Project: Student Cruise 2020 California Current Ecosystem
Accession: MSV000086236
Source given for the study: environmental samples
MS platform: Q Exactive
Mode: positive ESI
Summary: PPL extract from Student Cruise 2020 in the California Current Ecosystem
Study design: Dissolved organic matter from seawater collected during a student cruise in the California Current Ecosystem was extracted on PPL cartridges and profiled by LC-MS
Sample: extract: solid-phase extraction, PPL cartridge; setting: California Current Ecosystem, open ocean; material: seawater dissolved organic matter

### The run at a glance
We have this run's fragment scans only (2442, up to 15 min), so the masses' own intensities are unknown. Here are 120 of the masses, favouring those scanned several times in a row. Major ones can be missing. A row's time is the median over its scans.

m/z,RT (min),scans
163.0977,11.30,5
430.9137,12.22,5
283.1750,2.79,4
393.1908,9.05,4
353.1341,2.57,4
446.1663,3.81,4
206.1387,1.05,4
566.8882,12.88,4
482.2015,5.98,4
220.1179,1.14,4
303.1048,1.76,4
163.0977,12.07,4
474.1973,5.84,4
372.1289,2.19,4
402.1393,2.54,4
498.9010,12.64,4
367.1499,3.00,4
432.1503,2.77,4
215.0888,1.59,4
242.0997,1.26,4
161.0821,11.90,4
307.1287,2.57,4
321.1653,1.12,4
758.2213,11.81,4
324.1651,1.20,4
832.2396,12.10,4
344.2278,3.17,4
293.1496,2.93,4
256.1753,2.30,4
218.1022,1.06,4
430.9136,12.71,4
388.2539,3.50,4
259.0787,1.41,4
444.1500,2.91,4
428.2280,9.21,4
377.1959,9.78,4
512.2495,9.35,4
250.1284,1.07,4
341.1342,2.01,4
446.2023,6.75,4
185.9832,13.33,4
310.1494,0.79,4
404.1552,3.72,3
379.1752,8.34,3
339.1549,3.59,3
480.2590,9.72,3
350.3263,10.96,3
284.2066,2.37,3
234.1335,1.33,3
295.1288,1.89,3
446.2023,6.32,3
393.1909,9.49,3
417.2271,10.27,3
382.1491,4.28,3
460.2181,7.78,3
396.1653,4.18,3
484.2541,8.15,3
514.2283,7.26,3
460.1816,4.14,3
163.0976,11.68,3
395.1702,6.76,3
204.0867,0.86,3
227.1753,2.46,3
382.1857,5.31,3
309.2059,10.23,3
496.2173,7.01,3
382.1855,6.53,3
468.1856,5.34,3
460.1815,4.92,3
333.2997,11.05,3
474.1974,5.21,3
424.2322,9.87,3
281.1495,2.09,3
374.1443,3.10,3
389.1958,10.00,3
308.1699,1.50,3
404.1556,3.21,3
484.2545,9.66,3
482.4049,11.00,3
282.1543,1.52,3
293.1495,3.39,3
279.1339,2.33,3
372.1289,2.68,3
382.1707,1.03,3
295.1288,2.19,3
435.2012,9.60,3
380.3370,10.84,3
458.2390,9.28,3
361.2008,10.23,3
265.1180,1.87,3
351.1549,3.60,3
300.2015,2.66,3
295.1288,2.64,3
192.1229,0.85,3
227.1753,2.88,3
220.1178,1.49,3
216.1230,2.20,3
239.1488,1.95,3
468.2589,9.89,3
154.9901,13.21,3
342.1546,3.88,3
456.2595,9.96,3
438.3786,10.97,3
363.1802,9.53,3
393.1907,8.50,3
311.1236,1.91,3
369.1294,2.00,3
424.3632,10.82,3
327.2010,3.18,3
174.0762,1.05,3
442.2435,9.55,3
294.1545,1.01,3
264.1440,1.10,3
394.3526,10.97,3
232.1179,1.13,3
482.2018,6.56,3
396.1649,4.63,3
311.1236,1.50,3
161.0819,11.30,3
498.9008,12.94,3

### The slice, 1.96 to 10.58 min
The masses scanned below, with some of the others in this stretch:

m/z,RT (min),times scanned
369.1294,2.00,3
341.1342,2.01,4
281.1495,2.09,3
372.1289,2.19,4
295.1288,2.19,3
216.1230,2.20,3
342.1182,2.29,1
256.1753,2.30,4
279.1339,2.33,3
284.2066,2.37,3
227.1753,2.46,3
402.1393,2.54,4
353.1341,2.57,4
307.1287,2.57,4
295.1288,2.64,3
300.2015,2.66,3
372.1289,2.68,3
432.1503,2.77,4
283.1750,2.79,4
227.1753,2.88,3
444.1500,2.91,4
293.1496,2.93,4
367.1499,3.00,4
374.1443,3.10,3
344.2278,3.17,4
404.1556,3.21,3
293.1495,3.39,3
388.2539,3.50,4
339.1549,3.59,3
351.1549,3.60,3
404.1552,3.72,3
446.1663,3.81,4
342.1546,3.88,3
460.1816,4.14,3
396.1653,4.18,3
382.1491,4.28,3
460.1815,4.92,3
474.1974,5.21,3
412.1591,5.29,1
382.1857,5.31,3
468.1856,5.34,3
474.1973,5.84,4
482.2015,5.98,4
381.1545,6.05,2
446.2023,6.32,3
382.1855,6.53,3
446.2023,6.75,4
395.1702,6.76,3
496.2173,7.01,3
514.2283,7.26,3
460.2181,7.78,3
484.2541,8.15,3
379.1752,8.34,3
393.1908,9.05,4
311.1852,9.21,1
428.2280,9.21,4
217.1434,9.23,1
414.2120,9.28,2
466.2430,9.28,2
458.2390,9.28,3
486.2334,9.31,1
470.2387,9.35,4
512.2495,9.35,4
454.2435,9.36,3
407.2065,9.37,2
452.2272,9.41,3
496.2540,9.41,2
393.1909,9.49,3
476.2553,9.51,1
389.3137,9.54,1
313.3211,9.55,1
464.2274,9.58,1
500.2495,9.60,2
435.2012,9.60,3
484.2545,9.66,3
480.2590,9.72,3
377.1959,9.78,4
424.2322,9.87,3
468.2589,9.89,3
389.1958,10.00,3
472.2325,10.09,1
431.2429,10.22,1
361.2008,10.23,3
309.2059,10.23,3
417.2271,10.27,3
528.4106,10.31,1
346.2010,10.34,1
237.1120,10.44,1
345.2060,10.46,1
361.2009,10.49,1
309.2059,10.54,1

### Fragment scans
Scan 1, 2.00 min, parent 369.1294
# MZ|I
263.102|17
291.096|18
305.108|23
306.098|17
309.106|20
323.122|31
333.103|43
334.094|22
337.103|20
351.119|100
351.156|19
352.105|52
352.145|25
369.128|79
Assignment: The ion is C16H21N2O8+.
Annotated peaks:
- 263.102 = C13H15N2O4+ (loss of C3H6O4)
- 291.096 = C11H17NO8+•
- 306.098 = C15H16NO6+ (loss of CH5NO2)
- 337.103 = C15H17N2O7+ (loss of CH4O)
- 351.119 = C16H19N2O7+ (loss of H2O)
- 352.105 = C16H18NO8+ (loss of NH3)
- 369.128 = precursor

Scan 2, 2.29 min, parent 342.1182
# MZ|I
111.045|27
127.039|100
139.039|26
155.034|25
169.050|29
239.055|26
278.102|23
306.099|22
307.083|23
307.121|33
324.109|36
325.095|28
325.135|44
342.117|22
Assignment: The ion is C15H20NO8+.
Annotated peaks:
- 111.045 = C6H7O2+
- 127.039 = C6H7O3+
- 139.039 = C7H7O3+
- 155.034 = C7H7O4+ (loss of C8H13NO4)
- 169.050 = C8H9O4+ (loss of C7H11NO4)
- 239.055 = C11H11O6+ (loss of C4H9NO2)
- 306.099 = C15H16NO6+ (loss of 2 H2O)
- 324.109 = C15H18NO7+ (loss of H2O)
- 342.117 = precursor

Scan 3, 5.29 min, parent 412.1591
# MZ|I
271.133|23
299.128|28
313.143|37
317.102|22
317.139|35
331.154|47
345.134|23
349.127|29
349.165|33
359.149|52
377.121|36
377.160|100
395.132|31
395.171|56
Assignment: Likely formula C19H22O9 ([M+NH4]+, ion C19H26NO9+).

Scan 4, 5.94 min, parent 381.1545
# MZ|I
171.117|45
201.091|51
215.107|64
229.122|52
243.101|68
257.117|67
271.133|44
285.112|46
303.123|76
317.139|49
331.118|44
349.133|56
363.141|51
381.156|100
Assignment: Likely formula C19H24O8 ([M+H]+, ion C19H25O8+).
Annotated peaks:
- 171.117 = C13H15+
- 201.091 = C13H13O2+ (loss of C6H12O6)
- 215.107 = C14H15O2+ (loss of C5H10O6)
- 229.122 = C15H17O2+ (loss of C4H8O6)
- 257.117 = C16H17O3+ (loss of C3H8O5)
- 271.133 = C17H19O3+ (loss of C2H6O5)
- 285.112 = C17H17O4+
- 303.123 = C17H19O5+ (loss of C2H6O3)
- 317.139 = C18H21O5+ (loss of CH2O2 + H2O)
- 331.118 = C18H19O6+
- 381.156 = precursor

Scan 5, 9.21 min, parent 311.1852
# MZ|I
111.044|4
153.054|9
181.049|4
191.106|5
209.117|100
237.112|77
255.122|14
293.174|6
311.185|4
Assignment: Likely formula C17H26O5 ([M+H]+, ion C17H27O5+).
Annotated peaks:
- 111.044 = C6H7O2+
- 153.054 = C8H9O3+ (loss of C9H18O2)
- 181.049 = C9H9O4+ (loss of C8H18O)
- 191.106 = C12H15O2+ (loss of C5H12O3)
- 209.117 = C12H17O3+ (loss of C5H10O2)
- 311.185 = precursor

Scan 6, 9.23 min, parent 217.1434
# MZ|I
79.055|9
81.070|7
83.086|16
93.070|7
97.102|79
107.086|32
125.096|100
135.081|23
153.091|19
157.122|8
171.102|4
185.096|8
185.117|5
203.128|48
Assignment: [M+H]+ of C11H20O4, probably Dimethyl azelate, COC(=O)CCCCCCCC(=O)OC.
Candidates for C11H20O4 [M+H]+, with the chance of each:
- Dimethyl azelate, COC(=O)CCCCCCCC(=O)OC 0.71
- 10-Methoxy-10-oxodecanoic acid, COC(=O)CCCCCCCCC(=O)O 0.04
- not listed 0.25
Annotated peaks:
- 79.055 = C6H7+
- 81.070 = C6H9+ (loss of C5H12O4)
- 83.086 = C6H11+ (loss of C5H10O4)
- 93.070 = C7H9+
- 97.102 = C7H13+ (loss of C4H8O4)
- 107.086 = C8H11+
- 125.096 = C8H13O+ (loss of C3H8O3)
- 135.081 = C9H11O+
- 153.091 = C9H13O2+
- 157.122 = C9H17O2+ (loss of C2H4O2)
- 171.102 = C9H15O3+ (loss of C2H6O)
- 185.117 = C10H17O3+ (loss of CH4O)
- 203.128 = C10H19O4+ (loss of CH2)

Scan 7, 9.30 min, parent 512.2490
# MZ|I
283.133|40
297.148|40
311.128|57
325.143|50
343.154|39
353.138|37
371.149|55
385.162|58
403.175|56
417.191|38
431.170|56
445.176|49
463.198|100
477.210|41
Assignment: Likely formula C25H34O10 ([M+NH4]+, ion C25H38NO10+).

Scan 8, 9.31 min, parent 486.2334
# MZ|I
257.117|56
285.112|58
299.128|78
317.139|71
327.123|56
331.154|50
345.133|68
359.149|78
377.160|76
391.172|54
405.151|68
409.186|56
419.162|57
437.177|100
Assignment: Likely formula C23H32O10 ([M+NH4]+, ion C23H36NO10+).

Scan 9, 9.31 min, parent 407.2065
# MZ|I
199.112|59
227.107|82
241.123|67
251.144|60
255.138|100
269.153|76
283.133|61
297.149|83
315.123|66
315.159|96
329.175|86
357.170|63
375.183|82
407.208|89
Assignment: Likely formula C22H30O7 ([M+H]+, ion C22H31O7+).
Annotated peaks:
- 199.112 = C14H15O+
- 227.107 = C15H15O2+ (loss of C7H16O5)
- 241.123 = C16H17O2+ (loss of C6H14O5)
- 255.138 = C17H19O2+ (loss of C5H12O5)
- 297.149 = C19H21O3+
- 315.159 = C19H23O4+ (loss of C3H8O3)
- 329.175 = C20H25O4+ (loss of C2H6O3)
- 357.170 = C21H25O5+
- 407.208 = precursor

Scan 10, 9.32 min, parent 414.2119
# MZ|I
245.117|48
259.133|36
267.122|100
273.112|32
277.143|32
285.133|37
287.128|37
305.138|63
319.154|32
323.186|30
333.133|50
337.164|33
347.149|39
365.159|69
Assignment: Likely formula C20H28O8 ([M+NH4]+, ion C20H32NO8+).

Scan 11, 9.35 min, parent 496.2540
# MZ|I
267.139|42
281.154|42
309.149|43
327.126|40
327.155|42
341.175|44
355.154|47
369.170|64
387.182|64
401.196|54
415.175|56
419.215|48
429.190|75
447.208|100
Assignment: The ion is C25H38NO9+.
Annotated peaks:
- 267.139 = C18H19O2+
- 369.170 = C22H25O5+
- 387.182 = C22H27O6+
- 401.196 = C23H29O6+
- 419.215 = C19H33NO9+•

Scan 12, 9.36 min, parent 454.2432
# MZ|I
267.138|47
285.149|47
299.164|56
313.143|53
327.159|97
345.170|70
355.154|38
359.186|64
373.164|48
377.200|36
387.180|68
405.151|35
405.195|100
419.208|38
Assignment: Likely formula C23H32O8 ([M+NH4]+, ion C23H36NO8+).

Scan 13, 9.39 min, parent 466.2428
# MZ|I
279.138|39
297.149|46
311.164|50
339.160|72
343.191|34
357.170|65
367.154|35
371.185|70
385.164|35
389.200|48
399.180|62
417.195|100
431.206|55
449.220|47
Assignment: Likely formula C24H32O8 ([M+NH4]+, ion C24H36NO8+).
Annotated peaks:
- 339.160 = C21H23O4+
- 343.191 = C21H27O4+ (loss of C3H9NO4)
- 357.170 = C21H25O5+
- 367.154 = C22H23O5+
- 371.185 = C22H27O5+
- 399.180 = C23H27O6+

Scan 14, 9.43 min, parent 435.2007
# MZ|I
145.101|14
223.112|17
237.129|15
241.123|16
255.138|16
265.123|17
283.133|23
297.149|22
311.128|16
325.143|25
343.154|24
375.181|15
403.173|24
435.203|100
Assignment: The ion is C23H31O8+.
Annotated peaks:
- 145.101 = C11H13+
- 223.112 = C16H15O+
- 237.129 = C17H17O+ (loss of C6H14O7)
- 241.123 = C16H17O2+ (loss of C7H14O6)
- 255.138 = C17H19O2+ (loss of C6H12O6)
- 283.133 = C18H19O3+ (loss of C5H12O5)
- 297.149 = C19H21O3+ (loss of C4H10O5)
- 325.143 = C20H21O4+
- 375.181 = C21H27O6+ (loss of C2H4O2)
- 435.203 = precursor

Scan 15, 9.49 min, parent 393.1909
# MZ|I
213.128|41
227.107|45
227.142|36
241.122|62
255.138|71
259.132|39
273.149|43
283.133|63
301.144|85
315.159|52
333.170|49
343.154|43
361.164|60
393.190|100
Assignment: Likely formula C21H28O7 ([M+H]+, ion C21H29O7+).
Annotated peaks:
- 213.128 = C15H17O+ (loss of C6H12O6)
- 227.107 = C15H15O2+ (loss of C6H14O5)
- 241.122 = C16H17O2+ (loss of C5H12O5)
- 255.138 = C17H19O2+ (loss of C4H10O5)
- 273.149 = C17H21O3+ (loss of C4H8O4)
- 283.133 = C18H19O3+
- 301.144 = C18H21O4+ (loss of C3H8O3)
- 315.159 = C19H23O4+ (loss of C2H6O3)
- 333.170 = C19H25O5+ (loss of C2H4O2)
- 343.154 = C20H23O5+
- 361.164 = C20H25O6+ (loss of CH4O)
- 393.190 = precursor

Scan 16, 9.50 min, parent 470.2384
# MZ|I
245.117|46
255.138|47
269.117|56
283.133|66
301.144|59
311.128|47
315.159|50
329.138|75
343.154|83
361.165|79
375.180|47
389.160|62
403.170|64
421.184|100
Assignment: Likely formula C23H32O9 ([M+NH4]+, ion C23H36NO9+). A better scan would help confirm this.
Annotated peaks:
- 245.117 = C15H17O3+
- 255.138 = C17H19O2+
- 343.154 = C20H23O5+
- 361.165 = C20H25O6+
- 375.180 = C21H27O6+
- 389.160 = C21H25O7+

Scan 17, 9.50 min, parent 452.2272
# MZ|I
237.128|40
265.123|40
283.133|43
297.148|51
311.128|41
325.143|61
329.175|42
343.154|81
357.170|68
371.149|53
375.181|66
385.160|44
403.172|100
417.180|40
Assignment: Likely formula C23H30O8 ([M+NH4]+, ion C23H34NO8+).
Annotated peaks:
- 237.128 = C17H17O+
- 325.143 = C20H21O4+
- 329.175 = C20H25O4+ (loss of C3H9NO4)
- 343.154 = C20H23O5+
- 357.170 = C21H25O5+
- 371.149 = C21H23O6+
- 375.181 = C21H27O6+ (loss of C2H7NO2)

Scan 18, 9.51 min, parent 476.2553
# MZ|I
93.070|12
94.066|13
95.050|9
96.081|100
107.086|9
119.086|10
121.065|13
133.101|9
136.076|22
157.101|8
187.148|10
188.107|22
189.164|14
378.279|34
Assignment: Candidate ion formulas, none certain: C26H39NO5P+, score 0.19. Losses from the precursor: H3PO4 to 378.279. Fragments with one fitting formula: 136.076 C8H10NO+, 133.101 C10H13+, 121.065 C8H9O+, 119.086 C9H11+, 107.086 C8H11+, 96.081 C6H10N+, 95.050 C6H7O+, 94.066 C6H8N+, 93.070 C7H9+.

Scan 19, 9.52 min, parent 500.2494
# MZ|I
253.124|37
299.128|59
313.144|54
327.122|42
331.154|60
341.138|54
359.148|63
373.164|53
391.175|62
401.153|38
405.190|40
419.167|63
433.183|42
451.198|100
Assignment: Likely formula C24H34O10 ([M+NH4]+, ion C24H38NO10+).

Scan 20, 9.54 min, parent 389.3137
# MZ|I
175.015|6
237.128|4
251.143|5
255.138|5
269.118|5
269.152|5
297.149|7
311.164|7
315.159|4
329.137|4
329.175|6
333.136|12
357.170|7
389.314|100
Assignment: The ion is C22H42N2NaO2+. This ion alone may not settle the call.

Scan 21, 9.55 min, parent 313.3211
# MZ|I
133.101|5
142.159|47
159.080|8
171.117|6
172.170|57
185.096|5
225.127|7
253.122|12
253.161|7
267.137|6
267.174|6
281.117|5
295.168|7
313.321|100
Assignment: Likely formula C19H40N2O ([M+H]+, ion C19H41N2O+).
Annotated peaks:
- 133.101 = C10H13+
- 142.159 = C9H20N+ (loss of C10H21NO)
- 172.170 = C10H22NO+ (loss of C9H19N)
- 313.321 = precursor

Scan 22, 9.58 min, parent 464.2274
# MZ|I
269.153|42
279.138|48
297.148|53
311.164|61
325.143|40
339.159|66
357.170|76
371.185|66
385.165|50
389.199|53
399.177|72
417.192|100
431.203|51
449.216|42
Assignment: Best ion formula, uncertain: C24H34NO8+.
Annotated peaks:
- 311.164 = C20H23O3+ (loss of C4H11NO5)
- 357.170 = C21H25O5+ (loss of C3H9NO3)
- 385.165 = C22H25O6+
- 417.192 = C23H29O7+ (loss of CH5NO)

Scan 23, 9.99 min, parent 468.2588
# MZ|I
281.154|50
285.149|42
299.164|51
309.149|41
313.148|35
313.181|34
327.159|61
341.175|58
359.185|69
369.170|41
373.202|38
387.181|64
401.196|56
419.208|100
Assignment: Likely formula C24H34O8 ([M+NH4]+, ion C24H38NO8+).
Annotated peaks:
- 341.175 = C21H25O4+
- 359.185 = C21H27O5+
- 369.170 = C22H25O5+
- 373.202 = C22H29O5+
- 387.181 = C22H27O6+
- 401.196 = C23H29O6+
- 419.208 = C23H31O7+

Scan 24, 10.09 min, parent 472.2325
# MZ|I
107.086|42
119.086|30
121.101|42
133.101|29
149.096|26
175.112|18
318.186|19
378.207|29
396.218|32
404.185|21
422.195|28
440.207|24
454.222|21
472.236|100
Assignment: Best ion formula, uncertain: C26H34NO7+.
Annotated peaks:
- 107.086 = C8H11+
- 119.086 = C9H11+
- 121.101 = C9H13+
- 133.101 = C10H13+
- 149.096 = C10H13O+
- 175.112 = C12H15O+
- 318.186 = C22H24NO+ (loss of C4H10O6)
- 378.207 = C24H28NO3+ (loss of C2H6O4)
- 396.218 = C24H30NO4+ (loss of C2H4O3)
- 404.185 = C22H28O7+•
- 440.207 = C25H30NO6+ (loss of CH4O)
- 472.236 = precursor

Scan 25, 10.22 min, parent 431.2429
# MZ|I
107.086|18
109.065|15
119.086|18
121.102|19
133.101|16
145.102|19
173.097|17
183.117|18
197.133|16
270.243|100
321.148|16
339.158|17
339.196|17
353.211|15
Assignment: Best ion formula, uncertain: C25H35O6+.
Annotated peaks:
- 107.086 = C8H11+
- 109.065 = C7H9O+
- 119.086 = C9H11+
- 121.102 = C9H13+
- 133.101 = C10H13+
- 145.102 = C11H13+
- 173.097 = C12H13O+
- 183.117 = C14H15+
- 197.133 = C15H17+
- 339.196 = C22H27O3+ (loss of C3H8O3)

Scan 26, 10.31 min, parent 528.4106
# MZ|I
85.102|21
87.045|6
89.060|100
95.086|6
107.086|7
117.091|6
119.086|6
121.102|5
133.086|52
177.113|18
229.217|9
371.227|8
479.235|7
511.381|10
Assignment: Likely formula C26H54O9 ([M+NH4]+, ion C26H58NO9+).
Candidates for C26H54O9 [M+NH4]+, with the chance of each:
- CCCCCCCCCCOCCOCCOCCOCCOCCOCCOCCOCCO 0.46
- CC(C)CCCCCCCOCCOCCOCCOCCOCCOCCOCCOCCO 0.05
- not listed 0.49
Annotated peaks:
- 85.102 = C6H13+
- 87.045 = C4H7O2+
- 89.060 = C4H9O2+
- 95.086 = C7H11+
- 107.086 = C8H11+
- 117.091 = C6H13O2+
- 119.086 = C9H11+
- 121.102 = C9H13+
- 133.086 = C6H13O3+
- 177.113 = C8H17O4+
- 229.217 = C14H29O2+

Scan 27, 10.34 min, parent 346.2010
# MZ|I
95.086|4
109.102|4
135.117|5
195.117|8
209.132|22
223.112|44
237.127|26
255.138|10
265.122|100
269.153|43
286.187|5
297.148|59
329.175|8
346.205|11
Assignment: Likely formula C20H24O4 ([M+NH4]+, ion C20H28NO4+).
Annotated peaks:
- 95.086 = C7H11+
- 109.102 = C8H13+
- 135.117 = C10H15+
- 195.117 = C15H15+ (loss of C5H13NO4)
- 209.132 = C16H17+ (loss of C4H11NO4)
- 237.127 = C17H17O+
- 255.138 = C17H19O2+ (loss of C3H9NO2)
- 265.122 = C18H17O2+
- 269.153 = C18H21O2+ (loss of C2H7NO2)
- 329.175 = C20H25O4+ (loss of NH3)
- 346.205 = precursor

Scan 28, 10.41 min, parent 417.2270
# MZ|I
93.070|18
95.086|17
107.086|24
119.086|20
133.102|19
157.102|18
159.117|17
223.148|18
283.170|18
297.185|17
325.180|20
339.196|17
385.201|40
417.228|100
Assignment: The ion is C24H33O6+.
Candidates, with the chance of each:
- Nigakilactone C, COC1=CC(C)C2CC3OC(=O)CC4C(C)C(OC)C(OC(C)=O)C(C2(C)C1=O)C34C as [M+H-H2O]+ 0.08
- CCOC1OCC2(C(=O)OC)CCCC13C1CC4(OC)OC(=O)C=C4C(C)C1CCC23 as [M+H-H2O]+ 0.05
- Asperterpene F, C=C1CC2C3(C)CCC(=O)C(C)(C)C3C(=O)C(O)C2(C)C2C(=O)OC(C)C(=O)C12C as [M+H]+ 0.04
- not listed 0.83
Annotated peaks:
- 93.070 = C7H9+
- 95.086 = C7H11+
- 107.086 = C8H11+
- 119.086 = C9H11+
- 133.102 = C10H13+
- 157.102 = C12H13+
- 159.117 = C12H15+
- 223.148 = C17H19+ (loss of C7H14O6)
- 283.170 = C19H23O2+ (loss of C5H10O4)
- 325.180 = C21H25O3+ (loss of C3H8O3)
- 339.196 = C22H27O3+ (loss of C2H6O3)
- 385.201 = C23H29O5+ (loss of CH4O)
- 417.228 = precursor

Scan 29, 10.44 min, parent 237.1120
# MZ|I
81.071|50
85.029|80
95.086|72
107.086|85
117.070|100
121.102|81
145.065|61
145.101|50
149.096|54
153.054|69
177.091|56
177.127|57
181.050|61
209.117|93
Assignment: The ion is C13H17O4+.
Annotated peaks:
- 81.071 = C6H9+ (loss of C7H8O4)
- 85.029 = C4H5O2+ (loss of C9H12O2)
- 95.086 = C7H11+ (loss of C6H6O4)
- 107.086 = C8H11+ (loss of C5H6O4)
- 117.070 = C9H9+ (loss of C4H8O4)
- 121.102 = C9H13+ (loss of C4H4O4)
- 145.065 = C10H9O+ (loss of C3H8O3)
- 145.101 = C11H13+ (loss of C2H4O4)
- 149.096 = C10H13O+ (loss of C3H4O3)
- 153.054 = C8H9O3+ (loss of C5H8O)
- 177.091 = C11H13O2+ (loss of C2H4O2)
- 181.050 = C9H9O4+ (loss of C4H8)
- 209.117 = C12H17O3+ (loss of CO)

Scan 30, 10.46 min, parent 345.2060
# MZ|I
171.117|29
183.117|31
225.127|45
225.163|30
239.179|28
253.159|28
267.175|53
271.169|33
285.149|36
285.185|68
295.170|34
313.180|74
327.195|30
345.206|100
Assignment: The ion is C21H29O4+.
Annotated peaks:
- 171.117 = C13H15+ (loss of C8H14O4)
- 183.117 = C14H15+ (loss of C7H14O4)
- 225.127 = C16H17O+ (loss of C5H12O3)
- 239.179 = C18H23+ (loss of C3H6O4)
- 253.159 = C18H21O+ (loss of C3H8O3)
- 267.175 = C19H23O+ (loss of C2H6O3)
- 285.149 = C18H21O3+ (loss of C3H8O)
- 295.170 = C20H23O2+
- 313.180 = C20H25O3+ (loss of CH4O)
- 345.206 = precursor

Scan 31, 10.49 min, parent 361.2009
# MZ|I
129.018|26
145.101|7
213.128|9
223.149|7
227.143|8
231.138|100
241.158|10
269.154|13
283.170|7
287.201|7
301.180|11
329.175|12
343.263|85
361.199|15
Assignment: The ion is C21H29O5+.
Annotated peaks:
- 129.018 = C5H5O4+
- 145.101 = C11H13+
- 213.128 = C15H17O+ (loss of C6H12O4)
- 223.149 = C17H19+ (loss of C4H10O5)
- 231.138 = C15H19O2+ (loss of C6H10O3)
- 269.154 = C18H21O2+ (loss of C3H8O3)
- 283.170 = C19H23O2+ (loss of C2H6O3)
- 287.201 = C19H27O2+ (loss of C2H2O3)
- 301.180 = C19H25O3+ (loss of C2H4O2)
- 329.175 = C20H25O4+ (loss of CH4O)
- 361.199 = precursor

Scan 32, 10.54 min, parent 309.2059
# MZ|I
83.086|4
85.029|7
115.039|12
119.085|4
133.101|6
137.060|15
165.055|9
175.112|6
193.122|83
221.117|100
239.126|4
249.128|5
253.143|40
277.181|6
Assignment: Likely formula C18H28O4 ([M+H]+, ion C18H29O4+).
Annotated peaks:
- 83.086 = C6H11+
- 85.029 = C4H5O2+
- 115.039 = C5H7O3+ (loss of C13H22O)
- 119.085 = C9H11+ (loss of C9H18O4)
- 133.101 = C10H13+ (loss of C8H16O4)
- 137.060 = C8H9O2+ (loss of C10H20O2)
- 165.055 = C9H9O3+ (loss of C9H20O)
- 175.112 = C12H15O+ (loss of C6H14O3)
- 193.122 = C12H17O2+ (loss of C6H12O2)
- 221.117 = C13H17O3+ (loss of C5H12O)
- 253.143 = C14H21O4+ (loss of C4H8)
- 277.181 = C17H25O3+ (loss of CH4O)

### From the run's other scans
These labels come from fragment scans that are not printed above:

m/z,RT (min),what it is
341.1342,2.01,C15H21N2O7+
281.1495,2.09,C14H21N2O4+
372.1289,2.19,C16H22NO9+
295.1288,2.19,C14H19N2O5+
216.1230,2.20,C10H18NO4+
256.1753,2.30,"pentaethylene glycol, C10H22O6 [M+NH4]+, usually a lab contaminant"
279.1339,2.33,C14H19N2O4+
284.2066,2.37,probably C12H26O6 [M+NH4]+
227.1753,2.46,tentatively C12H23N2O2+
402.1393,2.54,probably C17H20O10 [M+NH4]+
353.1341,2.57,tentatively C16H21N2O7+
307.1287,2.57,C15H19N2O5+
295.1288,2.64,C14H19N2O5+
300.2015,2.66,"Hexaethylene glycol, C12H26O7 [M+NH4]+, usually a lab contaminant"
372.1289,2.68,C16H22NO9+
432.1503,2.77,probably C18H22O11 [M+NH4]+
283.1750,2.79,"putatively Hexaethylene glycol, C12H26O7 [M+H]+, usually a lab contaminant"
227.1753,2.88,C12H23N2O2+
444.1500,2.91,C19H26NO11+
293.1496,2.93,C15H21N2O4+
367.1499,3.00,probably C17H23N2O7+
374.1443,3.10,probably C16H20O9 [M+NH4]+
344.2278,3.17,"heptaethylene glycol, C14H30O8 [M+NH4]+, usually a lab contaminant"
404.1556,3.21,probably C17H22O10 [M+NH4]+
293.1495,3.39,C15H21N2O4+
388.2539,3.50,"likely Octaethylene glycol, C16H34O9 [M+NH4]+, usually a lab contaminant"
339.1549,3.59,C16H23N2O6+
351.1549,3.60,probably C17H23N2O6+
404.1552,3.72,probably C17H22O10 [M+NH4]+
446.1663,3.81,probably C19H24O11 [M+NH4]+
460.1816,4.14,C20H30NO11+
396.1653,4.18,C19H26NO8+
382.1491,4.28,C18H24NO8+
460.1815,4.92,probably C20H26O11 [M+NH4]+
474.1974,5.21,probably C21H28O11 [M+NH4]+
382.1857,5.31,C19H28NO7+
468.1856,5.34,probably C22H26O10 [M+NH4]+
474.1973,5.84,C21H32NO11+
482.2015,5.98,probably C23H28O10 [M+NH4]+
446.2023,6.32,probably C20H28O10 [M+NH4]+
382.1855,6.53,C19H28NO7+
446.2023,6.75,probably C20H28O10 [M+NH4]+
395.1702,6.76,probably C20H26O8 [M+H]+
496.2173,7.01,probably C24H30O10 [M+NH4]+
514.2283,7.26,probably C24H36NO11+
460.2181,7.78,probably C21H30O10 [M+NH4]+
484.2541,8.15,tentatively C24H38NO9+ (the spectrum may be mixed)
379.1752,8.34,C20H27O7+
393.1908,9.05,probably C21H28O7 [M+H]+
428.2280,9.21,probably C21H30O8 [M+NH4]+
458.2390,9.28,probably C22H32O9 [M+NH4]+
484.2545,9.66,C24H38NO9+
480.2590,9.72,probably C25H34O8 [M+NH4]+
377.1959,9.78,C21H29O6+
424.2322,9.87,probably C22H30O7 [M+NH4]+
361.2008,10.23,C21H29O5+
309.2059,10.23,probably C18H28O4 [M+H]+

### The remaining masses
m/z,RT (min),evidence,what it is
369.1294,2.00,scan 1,C16H21N2O8+
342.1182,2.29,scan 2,C15H20NO8+
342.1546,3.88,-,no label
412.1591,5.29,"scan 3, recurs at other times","probably C19H22O9 [M+NH4]+ (perhaps background, or a peak's tail)"
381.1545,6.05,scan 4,probably C19H24O8 [M+H]+
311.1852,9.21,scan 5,probably C17H26O5 [M+H]+
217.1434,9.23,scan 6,"likely Dimethyl azelate, C11H20O4 [M+H]+"
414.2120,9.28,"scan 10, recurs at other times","probably C20H28O8 [M+NH4]+ (perhaps background, or a peak's tail)"
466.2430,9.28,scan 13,probably C24H32O8 [M+NH4]+
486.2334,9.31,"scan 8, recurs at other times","probably C23H32O10 [M+NH4]+ (perhaps background, or a peak's tail)"
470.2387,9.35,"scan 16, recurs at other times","probably C23H32O9 [M+NH4]+ (perhaps background, or a peak's tail)"
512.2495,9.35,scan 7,probably C25H34O10 [M+NH4]+
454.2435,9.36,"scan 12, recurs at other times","probably C23H32O8 [M+NH4]+ (perhaps background, or a peak's tail)"
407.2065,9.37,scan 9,probably C22H30O7 [M+H]+
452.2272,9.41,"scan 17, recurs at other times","probably C23H30O8 [M+NH4]+ (perhaps background, or a peak's tail)"
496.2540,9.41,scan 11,C25H38NO9+
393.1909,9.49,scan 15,probably C21H28O7 [M+H]+
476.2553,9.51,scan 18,no label
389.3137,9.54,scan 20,probably C22H42N2NaO2+
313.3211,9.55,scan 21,probably C19H40N2O [M+H]+
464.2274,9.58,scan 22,tentatively C24H34NO8+
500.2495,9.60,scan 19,probably C24H34O10 [M+NH4]+
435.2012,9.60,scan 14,C23H31O8+
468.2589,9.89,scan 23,probably C24H34O8 [M+NH4]+
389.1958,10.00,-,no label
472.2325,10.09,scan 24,tentatively C26H34NO7+
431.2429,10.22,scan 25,tentatively C25H35O6+
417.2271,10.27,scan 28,C24H33O6+
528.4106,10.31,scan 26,probably C26H54O9 [M+NH4]+
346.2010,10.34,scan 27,probably C20H24O4 [M+NH4]+
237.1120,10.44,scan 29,C13H17O4+
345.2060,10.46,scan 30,C21H29O4+
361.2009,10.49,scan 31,C21H29O5+
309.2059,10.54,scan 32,probably C18H28O4 [M+H]+